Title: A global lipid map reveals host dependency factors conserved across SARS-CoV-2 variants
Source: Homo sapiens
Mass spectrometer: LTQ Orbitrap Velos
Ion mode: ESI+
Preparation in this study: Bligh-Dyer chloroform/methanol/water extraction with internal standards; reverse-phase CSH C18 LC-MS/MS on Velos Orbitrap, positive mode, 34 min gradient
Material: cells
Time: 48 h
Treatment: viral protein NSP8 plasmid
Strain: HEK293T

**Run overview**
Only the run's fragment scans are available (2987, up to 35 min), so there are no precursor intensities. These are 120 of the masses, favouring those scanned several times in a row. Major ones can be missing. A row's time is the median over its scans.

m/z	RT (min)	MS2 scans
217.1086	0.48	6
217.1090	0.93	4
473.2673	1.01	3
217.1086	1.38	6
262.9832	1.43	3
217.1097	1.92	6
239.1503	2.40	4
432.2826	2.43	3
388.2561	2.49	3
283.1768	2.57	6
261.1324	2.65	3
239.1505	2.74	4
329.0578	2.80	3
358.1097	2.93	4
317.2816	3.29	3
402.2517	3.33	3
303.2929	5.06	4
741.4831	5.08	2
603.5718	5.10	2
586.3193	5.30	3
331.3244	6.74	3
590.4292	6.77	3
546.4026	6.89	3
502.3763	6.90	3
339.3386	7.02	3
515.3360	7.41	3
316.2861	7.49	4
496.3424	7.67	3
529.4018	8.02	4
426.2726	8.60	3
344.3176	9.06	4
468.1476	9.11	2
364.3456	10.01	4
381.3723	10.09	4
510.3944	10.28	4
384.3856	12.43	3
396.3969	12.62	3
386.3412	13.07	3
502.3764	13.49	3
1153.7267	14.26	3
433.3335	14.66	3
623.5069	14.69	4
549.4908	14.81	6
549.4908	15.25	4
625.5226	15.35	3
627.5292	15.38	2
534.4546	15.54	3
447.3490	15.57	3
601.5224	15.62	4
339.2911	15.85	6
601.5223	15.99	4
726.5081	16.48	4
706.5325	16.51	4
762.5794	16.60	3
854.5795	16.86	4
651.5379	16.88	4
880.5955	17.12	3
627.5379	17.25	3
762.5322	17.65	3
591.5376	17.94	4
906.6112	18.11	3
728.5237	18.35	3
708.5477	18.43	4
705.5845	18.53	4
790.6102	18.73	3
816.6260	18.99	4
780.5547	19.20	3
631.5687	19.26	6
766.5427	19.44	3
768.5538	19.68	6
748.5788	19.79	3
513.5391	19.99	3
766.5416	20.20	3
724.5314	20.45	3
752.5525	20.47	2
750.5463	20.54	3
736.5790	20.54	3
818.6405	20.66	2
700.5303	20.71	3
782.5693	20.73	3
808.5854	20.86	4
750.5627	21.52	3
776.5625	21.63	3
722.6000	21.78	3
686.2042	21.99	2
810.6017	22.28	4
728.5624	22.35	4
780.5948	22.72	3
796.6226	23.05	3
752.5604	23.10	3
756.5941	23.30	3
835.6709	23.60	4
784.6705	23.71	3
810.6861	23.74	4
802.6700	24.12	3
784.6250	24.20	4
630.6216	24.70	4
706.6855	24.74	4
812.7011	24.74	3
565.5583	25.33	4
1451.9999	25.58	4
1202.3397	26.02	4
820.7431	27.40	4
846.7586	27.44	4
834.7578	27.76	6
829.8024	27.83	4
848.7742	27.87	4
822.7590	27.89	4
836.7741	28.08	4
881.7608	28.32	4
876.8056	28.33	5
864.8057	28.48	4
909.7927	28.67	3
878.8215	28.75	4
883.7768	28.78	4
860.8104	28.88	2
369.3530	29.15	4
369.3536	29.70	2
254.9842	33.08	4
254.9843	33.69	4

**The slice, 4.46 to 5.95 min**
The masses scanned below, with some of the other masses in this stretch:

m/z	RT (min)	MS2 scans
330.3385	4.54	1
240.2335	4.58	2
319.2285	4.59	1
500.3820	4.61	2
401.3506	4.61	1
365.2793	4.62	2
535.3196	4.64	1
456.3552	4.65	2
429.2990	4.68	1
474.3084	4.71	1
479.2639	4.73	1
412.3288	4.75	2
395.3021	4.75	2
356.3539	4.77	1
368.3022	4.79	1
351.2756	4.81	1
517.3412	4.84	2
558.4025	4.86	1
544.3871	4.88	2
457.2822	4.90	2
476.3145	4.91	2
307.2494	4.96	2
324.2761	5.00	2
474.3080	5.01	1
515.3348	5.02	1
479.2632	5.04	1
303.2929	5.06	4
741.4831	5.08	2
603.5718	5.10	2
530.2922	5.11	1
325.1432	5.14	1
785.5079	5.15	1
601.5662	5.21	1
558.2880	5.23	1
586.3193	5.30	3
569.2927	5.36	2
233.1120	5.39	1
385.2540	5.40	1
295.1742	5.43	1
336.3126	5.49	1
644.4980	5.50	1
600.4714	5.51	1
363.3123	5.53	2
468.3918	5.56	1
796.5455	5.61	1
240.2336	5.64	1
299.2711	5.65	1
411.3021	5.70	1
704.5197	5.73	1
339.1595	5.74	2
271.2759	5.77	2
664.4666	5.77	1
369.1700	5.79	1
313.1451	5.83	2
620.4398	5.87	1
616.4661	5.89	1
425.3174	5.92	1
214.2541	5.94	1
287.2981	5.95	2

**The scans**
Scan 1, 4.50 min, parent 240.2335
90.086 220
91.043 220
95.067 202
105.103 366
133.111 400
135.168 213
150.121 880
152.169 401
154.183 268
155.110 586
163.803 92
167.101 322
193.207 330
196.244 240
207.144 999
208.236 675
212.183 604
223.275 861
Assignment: Best ion formula, uncertain: C15H30NO+. Possibly formed in the source. Much of the strong signal is not assigned to this ion.

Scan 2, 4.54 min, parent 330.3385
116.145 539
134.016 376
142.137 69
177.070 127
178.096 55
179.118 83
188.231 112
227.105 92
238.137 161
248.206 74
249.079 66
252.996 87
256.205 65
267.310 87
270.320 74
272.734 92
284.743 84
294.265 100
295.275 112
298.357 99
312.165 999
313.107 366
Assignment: Best ion formula, uncertain: C20H44NO2+. Much of the strong signal is not assigned to this ion.

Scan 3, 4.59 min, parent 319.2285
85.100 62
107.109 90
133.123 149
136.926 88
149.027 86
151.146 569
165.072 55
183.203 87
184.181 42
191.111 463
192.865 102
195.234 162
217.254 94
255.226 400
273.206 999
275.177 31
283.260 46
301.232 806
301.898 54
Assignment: Best ion formula, uncertain: C20H31O3+. Much of the strong signal is not assigned to this ion.

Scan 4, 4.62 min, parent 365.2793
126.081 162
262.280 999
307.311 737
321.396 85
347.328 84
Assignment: Best ion formula, uncertain: C19H38N2NaO3+. Much of the strong signal is not assigned to this ion.

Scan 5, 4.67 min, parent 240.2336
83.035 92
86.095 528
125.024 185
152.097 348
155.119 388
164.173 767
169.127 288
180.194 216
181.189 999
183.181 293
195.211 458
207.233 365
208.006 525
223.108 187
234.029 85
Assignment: Best ion formula, uncertain: C15H30NO+. A better scan would help confirm this. Much of the strong signal is not assigned to this ion.

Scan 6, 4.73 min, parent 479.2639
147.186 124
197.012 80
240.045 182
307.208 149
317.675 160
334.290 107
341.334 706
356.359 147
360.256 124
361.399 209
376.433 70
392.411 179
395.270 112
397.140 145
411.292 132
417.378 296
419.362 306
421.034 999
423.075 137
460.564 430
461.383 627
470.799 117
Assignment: Composition C24H40NaO8+; not identified further. Another ion of the same compound would help confirm this. Much of the strong signal is not assigned to this ion.

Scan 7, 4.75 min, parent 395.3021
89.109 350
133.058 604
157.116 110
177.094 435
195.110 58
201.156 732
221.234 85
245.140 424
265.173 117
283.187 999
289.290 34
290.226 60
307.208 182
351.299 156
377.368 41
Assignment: Composition C20H43O7+; not identified further. A better scan would help confirm this. Much of the strong signal is not assigned to this ion.

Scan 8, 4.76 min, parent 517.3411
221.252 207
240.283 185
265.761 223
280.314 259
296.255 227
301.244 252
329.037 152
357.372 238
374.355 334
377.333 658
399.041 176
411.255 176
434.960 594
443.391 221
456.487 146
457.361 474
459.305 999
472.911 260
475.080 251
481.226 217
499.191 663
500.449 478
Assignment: Best ion formula, uncertain: C28H45N4O5+. A better scan would help confirm this. Much of the strong signal is not assigned to this ion.

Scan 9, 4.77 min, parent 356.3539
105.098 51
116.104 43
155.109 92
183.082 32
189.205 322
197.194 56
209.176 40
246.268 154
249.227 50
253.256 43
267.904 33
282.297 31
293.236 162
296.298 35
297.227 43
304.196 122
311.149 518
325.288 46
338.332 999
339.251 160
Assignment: Best ion formula, uncertain: C22H46NO2+. Much of the strong signal is not assigned to this ion.

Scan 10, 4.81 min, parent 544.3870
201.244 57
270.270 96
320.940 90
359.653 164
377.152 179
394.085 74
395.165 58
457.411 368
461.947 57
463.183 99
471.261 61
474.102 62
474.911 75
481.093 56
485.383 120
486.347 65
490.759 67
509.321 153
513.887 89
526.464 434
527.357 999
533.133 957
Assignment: Best ion formula, uncertain: C29H54NO8+. A better scan would help confirm this. Much of the strong signal is not assigned to this ion.

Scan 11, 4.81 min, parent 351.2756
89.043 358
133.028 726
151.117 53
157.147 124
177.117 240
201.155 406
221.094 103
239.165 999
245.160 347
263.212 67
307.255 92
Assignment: Composition C18H39O6+; not identified further. A better scan would help confirm this. Much of the strong signal is not assigned to this ion.

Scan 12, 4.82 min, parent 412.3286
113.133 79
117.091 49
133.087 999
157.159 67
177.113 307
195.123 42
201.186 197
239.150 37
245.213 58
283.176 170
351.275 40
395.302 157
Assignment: [M+NH4]+ of C20H42O7; best candidate, uncertain: CCCCCCCCOCCOCCOCCOCCOCCOCCO. (p = 0.54). Likely class: Organooxygen compounds.
Candidates for C20H42O7 [M+NH4]+, with the chance of each:
  CCCCCCCCOCCOCCOCCOCCOCCOCCO, p=0.54
  not listed, p=0.46
Annotated peaks:
  113.133: C8H17+
  117.091: C6H13O2+
  133.087: C6H13O3+
  157.159: C10H21O+
  177.113: C8H17O4+
  195.123: C8H19O5+
  201.186: C12H25O2+
  283.176: C12H27O7+
  395.302: C20H43O7+ loss of NH3

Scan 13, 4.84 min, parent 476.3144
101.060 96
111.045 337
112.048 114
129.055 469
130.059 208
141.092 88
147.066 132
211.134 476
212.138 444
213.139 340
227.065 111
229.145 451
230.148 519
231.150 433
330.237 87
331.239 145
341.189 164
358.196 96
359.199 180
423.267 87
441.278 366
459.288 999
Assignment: Mass differences fit NH3 to 459.288, H2O + NH3 to 441.278. Small ions: 147.066 C6H11O4+, 141.092 C8H13O2+, 129.055 C6H9O3+, 111.045 C6H7O2+, 101.060 C5H9O2+.

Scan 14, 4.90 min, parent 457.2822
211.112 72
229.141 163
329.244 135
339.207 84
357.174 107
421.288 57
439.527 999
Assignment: Best ion formula, uncertain: C24H41O8+. A better scan would help confirm this. Much of the strong signal is not assigned to this ion.

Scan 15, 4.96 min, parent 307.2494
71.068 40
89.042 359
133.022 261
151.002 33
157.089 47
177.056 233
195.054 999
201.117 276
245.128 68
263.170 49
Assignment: Composition C16H35O5+; not identified further. A better scan would help confirm this. Much of the strong signal is not assigned to this ion.

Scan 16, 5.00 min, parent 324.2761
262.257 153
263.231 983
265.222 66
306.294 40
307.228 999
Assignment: Best ion formula, uncertain: C16H38NO5+. Another ion of the same compound would help confirm this. Much of the strong signal is not assigned to this ion.

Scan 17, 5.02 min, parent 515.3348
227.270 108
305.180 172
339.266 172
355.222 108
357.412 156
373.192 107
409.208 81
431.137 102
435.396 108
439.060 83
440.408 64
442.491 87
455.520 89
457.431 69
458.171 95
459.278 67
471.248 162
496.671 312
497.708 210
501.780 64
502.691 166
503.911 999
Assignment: Composition C26H47N2O8+; not identified further. Another ion of the same compound would help confirm this. Much of the strong signal is not assigned to this ion.

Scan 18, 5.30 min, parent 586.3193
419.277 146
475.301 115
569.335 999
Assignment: Composition C36H44NO6+; not identified further. A better scan would help confirm this. Much of the strong signal is not assigned to this ion.

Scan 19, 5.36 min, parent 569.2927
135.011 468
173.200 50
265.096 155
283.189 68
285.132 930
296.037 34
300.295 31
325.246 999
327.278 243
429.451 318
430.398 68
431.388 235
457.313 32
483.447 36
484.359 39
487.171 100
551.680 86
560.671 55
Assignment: Best ion formula, uncertain: C36H41O6+. A better scan would help confirm this. Much of the strong signal is not assigned to this ion.

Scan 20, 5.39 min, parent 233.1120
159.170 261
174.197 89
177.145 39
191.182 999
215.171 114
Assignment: Composition C13H17N2S+; not identified further. A better scan would help confirm this. Much of the strong signal is not assigned to this ion.

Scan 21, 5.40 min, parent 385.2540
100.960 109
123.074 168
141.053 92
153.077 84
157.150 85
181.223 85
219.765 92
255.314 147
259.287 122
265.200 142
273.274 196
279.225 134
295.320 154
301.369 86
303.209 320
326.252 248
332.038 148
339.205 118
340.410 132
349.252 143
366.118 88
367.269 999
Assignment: Best ion formula, uncertain: C20H37N2O3S+. A better scan would help confirm this. Much of the strong signal is not assigned to this ion.

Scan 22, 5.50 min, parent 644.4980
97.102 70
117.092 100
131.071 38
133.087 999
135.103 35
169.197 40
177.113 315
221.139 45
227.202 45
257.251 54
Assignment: Tentatively CCCCCCCCCCCCOCCOCCOCCOCCOCCOCCOCCOCCOCCOCCO or a related isomer (C32H66O11, [M+NH4]+). (p = 0.69). Likely class: Organooxygen compounds.
Annotated peaks:
  97.102: C7H13+
  117.092: C6H13O2+
  133.087: C6H13O3+
  169.197: C12H25+
  177.113: C8H17O4+
  221.139: C10H21O5+
  227.202: C14H27O2+

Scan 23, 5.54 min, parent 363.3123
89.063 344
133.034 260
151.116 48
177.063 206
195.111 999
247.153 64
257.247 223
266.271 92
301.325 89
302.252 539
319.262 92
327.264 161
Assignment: Composition C20H43O5+; not identified further. A better scan would help confirm this. Much of the strong signal is not assigned to this ion.

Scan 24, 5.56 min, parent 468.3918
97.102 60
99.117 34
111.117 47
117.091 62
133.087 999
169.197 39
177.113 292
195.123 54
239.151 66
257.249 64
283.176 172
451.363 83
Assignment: Tentatively Hexaethylene glycol monododecyl ether, CCCCCCCCCCCCOCCOCCOCCOCCOCCOCCO or a related isomer (C24H50O7, [M+NH4]+). (p = 0.52). Likely class: Organooxygen compounds.
Candidates for C24H50O7 [M+NH4]+, with the chance of each:
  Hexaethylene glycol monododecyl ether, CCCCCCCCCCCCOCCOCCOCCOCCOCCOCCO, p=0.34
  not listed, p=0.66
Annotated peaks:
  97.102: C7H13+
  111.117: C8H15+
  117.091: C6H13O2+
  195.123: C8H19O5+
  239.151: C10H23O6+
  257.249: C16H33O2+
  283.176: C12H27O7+

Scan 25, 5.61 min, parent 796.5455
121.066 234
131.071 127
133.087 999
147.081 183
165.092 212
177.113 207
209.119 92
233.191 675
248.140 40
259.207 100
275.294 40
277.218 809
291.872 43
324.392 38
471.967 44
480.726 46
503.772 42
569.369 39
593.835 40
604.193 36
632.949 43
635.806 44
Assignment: Ion C40H78NO14+, likely [M+NH4]+ of C40H74O14; structure open. (p = 0.89).
Candidates for C40H74O14 [M+NH4]+, with the chance of each:
  Triton X-100.13, CC(C)(C)CC(C)(C)c1ccc(OCCOCCOCCOCCOCCOCCOCCOCCOCCOCCOCCOCCOCCO)cc1, p=0.46
  CCCCCCCCc1ccc(OCCOCCOCCOCCOCCOCCOCCOCCOCCOCCOCCOCCOCCO)cc1, p=0.13
  not listed, p=0.41
Annotated peaks:
  121.066: C8H9O+
  131.071: C6H11O3+
  133.087: C6H13O3+
  147.081: C10H11O+
  165.092: C10H13O2+
  177.113: C8H17O4+
  209.119: C12H17O3+
  233.191: C16H25O+
  259.207: C18H27O+
  277.218: C18H29O2+

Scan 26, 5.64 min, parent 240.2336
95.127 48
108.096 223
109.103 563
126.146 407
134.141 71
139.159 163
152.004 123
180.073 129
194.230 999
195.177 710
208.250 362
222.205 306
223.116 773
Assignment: Best ion formula, uncertain: C15H30NO+. A better scan would help confirm this. Much of the strong signal is not assigned to this ion.

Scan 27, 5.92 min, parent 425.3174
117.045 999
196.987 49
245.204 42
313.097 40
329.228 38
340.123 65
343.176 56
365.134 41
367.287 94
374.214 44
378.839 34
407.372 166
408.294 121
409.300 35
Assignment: Formula candidates: C27H41N2O2+ 0.42. Small ions: 117.045 C7H5N2+.

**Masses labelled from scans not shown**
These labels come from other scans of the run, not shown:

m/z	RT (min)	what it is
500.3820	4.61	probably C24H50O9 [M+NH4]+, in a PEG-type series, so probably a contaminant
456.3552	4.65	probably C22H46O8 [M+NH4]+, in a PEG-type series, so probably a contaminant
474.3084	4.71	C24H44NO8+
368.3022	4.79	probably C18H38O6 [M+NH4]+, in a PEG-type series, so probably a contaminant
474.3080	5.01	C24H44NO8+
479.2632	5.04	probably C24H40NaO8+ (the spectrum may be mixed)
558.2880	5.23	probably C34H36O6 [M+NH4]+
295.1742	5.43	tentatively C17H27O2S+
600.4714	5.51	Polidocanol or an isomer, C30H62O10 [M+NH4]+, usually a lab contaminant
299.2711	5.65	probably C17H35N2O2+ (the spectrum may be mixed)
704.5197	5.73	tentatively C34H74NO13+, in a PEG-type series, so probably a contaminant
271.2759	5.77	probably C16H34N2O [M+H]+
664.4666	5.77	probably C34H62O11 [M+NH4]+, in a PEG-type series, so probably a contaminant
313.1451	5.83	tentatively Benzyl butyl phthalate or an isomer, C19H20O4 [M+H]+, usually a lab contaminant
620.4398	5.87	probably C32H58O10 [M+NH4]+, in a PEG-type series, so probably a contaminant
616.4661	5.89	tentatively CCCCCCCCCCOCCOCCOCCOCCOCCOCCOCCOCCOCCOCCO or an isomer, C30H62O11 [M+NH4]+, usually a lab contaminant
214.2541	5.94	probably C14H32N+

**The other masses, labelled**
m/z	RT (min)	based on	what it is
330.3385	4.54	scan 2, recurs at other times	tentatively C20H44NO2+ (the spectrum may be mixed) (perhaps background, or a peak's tail)
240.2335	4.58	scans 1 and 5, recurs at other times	tentatively C15H30NO+ (the spectrum may be mixed) (perhaps background, or a peak's tail)
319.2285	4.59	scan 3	tentatively C20H31O3+ (the spectrum may be mixed)
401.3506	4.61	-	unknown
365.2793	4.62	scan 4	tentatively C19H38N2NaO3+ (the spectrum may be mixed)
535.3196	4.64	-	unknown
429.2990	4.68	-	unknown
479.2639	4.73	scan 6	probably C24H40NaO8+ (the spectrum may be mixed)
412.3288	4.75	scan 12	tentatively CCCCCCCCOCCOCCOCCOCCOCCOCCO, C20H42O7 [M+NH4]+, usually a lab contaminant
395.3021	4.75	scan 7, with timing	probably [M+H]+ of the molecule that gives 412.3288 (tentatively CCCCCCCCOCCOCCOCCOCCOCCOCCO), usually a lab contaminant
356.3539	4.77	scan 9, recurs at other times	tentatively C22H46NO2+ (the spectrum may be mixed) (perhaps background, or a peak's tail)
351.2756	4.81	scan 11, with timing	probably [M+H]+ of the molecule that gives 368.3022 (C18H38O6), in a PEG-type series, so probably a contaminant
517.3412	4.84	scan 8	tentatively C28H45N4O5+ (the spectrum may be mixed)
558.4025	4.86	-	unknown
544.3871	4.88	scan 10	tentatively C29H54NO8+ (the spectrum may be mixed)
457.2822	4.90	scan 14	tentatively C24H41O8+ (the spectrum may be mixed)
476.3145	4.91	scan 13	unknown
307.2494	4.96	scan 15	probably C16H35O5+ (the spectrum may be mixed)
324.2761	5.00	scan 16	tentatively C16H38NO5+ (the spectrum may be mixed), in a PEG-type series, so probably a contaminant
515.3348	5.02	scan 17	probably C26H47N2O8+ (the spectrum may be mixed)
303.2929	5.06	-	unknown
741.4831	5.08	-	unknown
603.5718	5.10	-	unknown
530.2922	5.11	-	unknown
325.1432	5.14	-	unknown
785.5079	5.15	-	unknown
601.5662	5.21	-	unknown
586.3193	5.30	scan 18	probably C36H44NO6+ (the spectrum may be mixed)
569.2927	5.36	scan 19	tentatively C36H41O6+ (the spectrum may be mixed)
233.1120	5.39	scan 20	probably C13H17N2S+ (the spectrum may be mixed)
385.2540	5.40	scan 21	tentatively C20H37N2O3S+ (the spectrum may be mixed)
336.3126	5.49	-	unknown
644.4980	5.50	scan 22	tentatively CCCCCCCCCCCCOCCOCCOCCOCCOCCOCCOCCOCCOCCOCCO or an isomer, C32H66O11 [M+NH4]+, usually a lab contaminant
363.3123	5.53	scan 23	probably C20H43O5+ (the spectrum may be mixed)
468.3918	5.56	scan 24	tentatively Hexaethylene glycol monododecyl ether or an isomer, C24H50O7 [M+NH4]+, usually a lab contaminant
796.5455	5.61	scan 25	probably C40H74O14 [M+NH4]+, in a PEG-type series, so probably a contaminant
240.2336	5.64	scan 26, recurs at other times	tentatively C15H30NO+ (the spectrum may be mixed) (perhaps background, or a peak's tail)
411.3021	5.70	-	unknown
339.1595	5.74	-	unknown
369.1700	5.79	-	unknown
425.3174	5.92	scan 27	unknown
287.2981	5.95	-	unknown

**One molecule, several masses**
- At 4.75 min, 2 masses probably come from one molecule, tentatively CCCCCCCCOCCOCCOCCOCCOCCOCCO (C20H42O7), usually a lab contaminant: 412.3288 [M+NH4]+ and 395.3021 [M+H]+.
- At 4.79 min, 2 masses probably come from one molecule, C18H38O6, in a PEG-type series, so probably a contaminant: 368.3022 [M+NH4]+ and 351.2756 [M+H]+.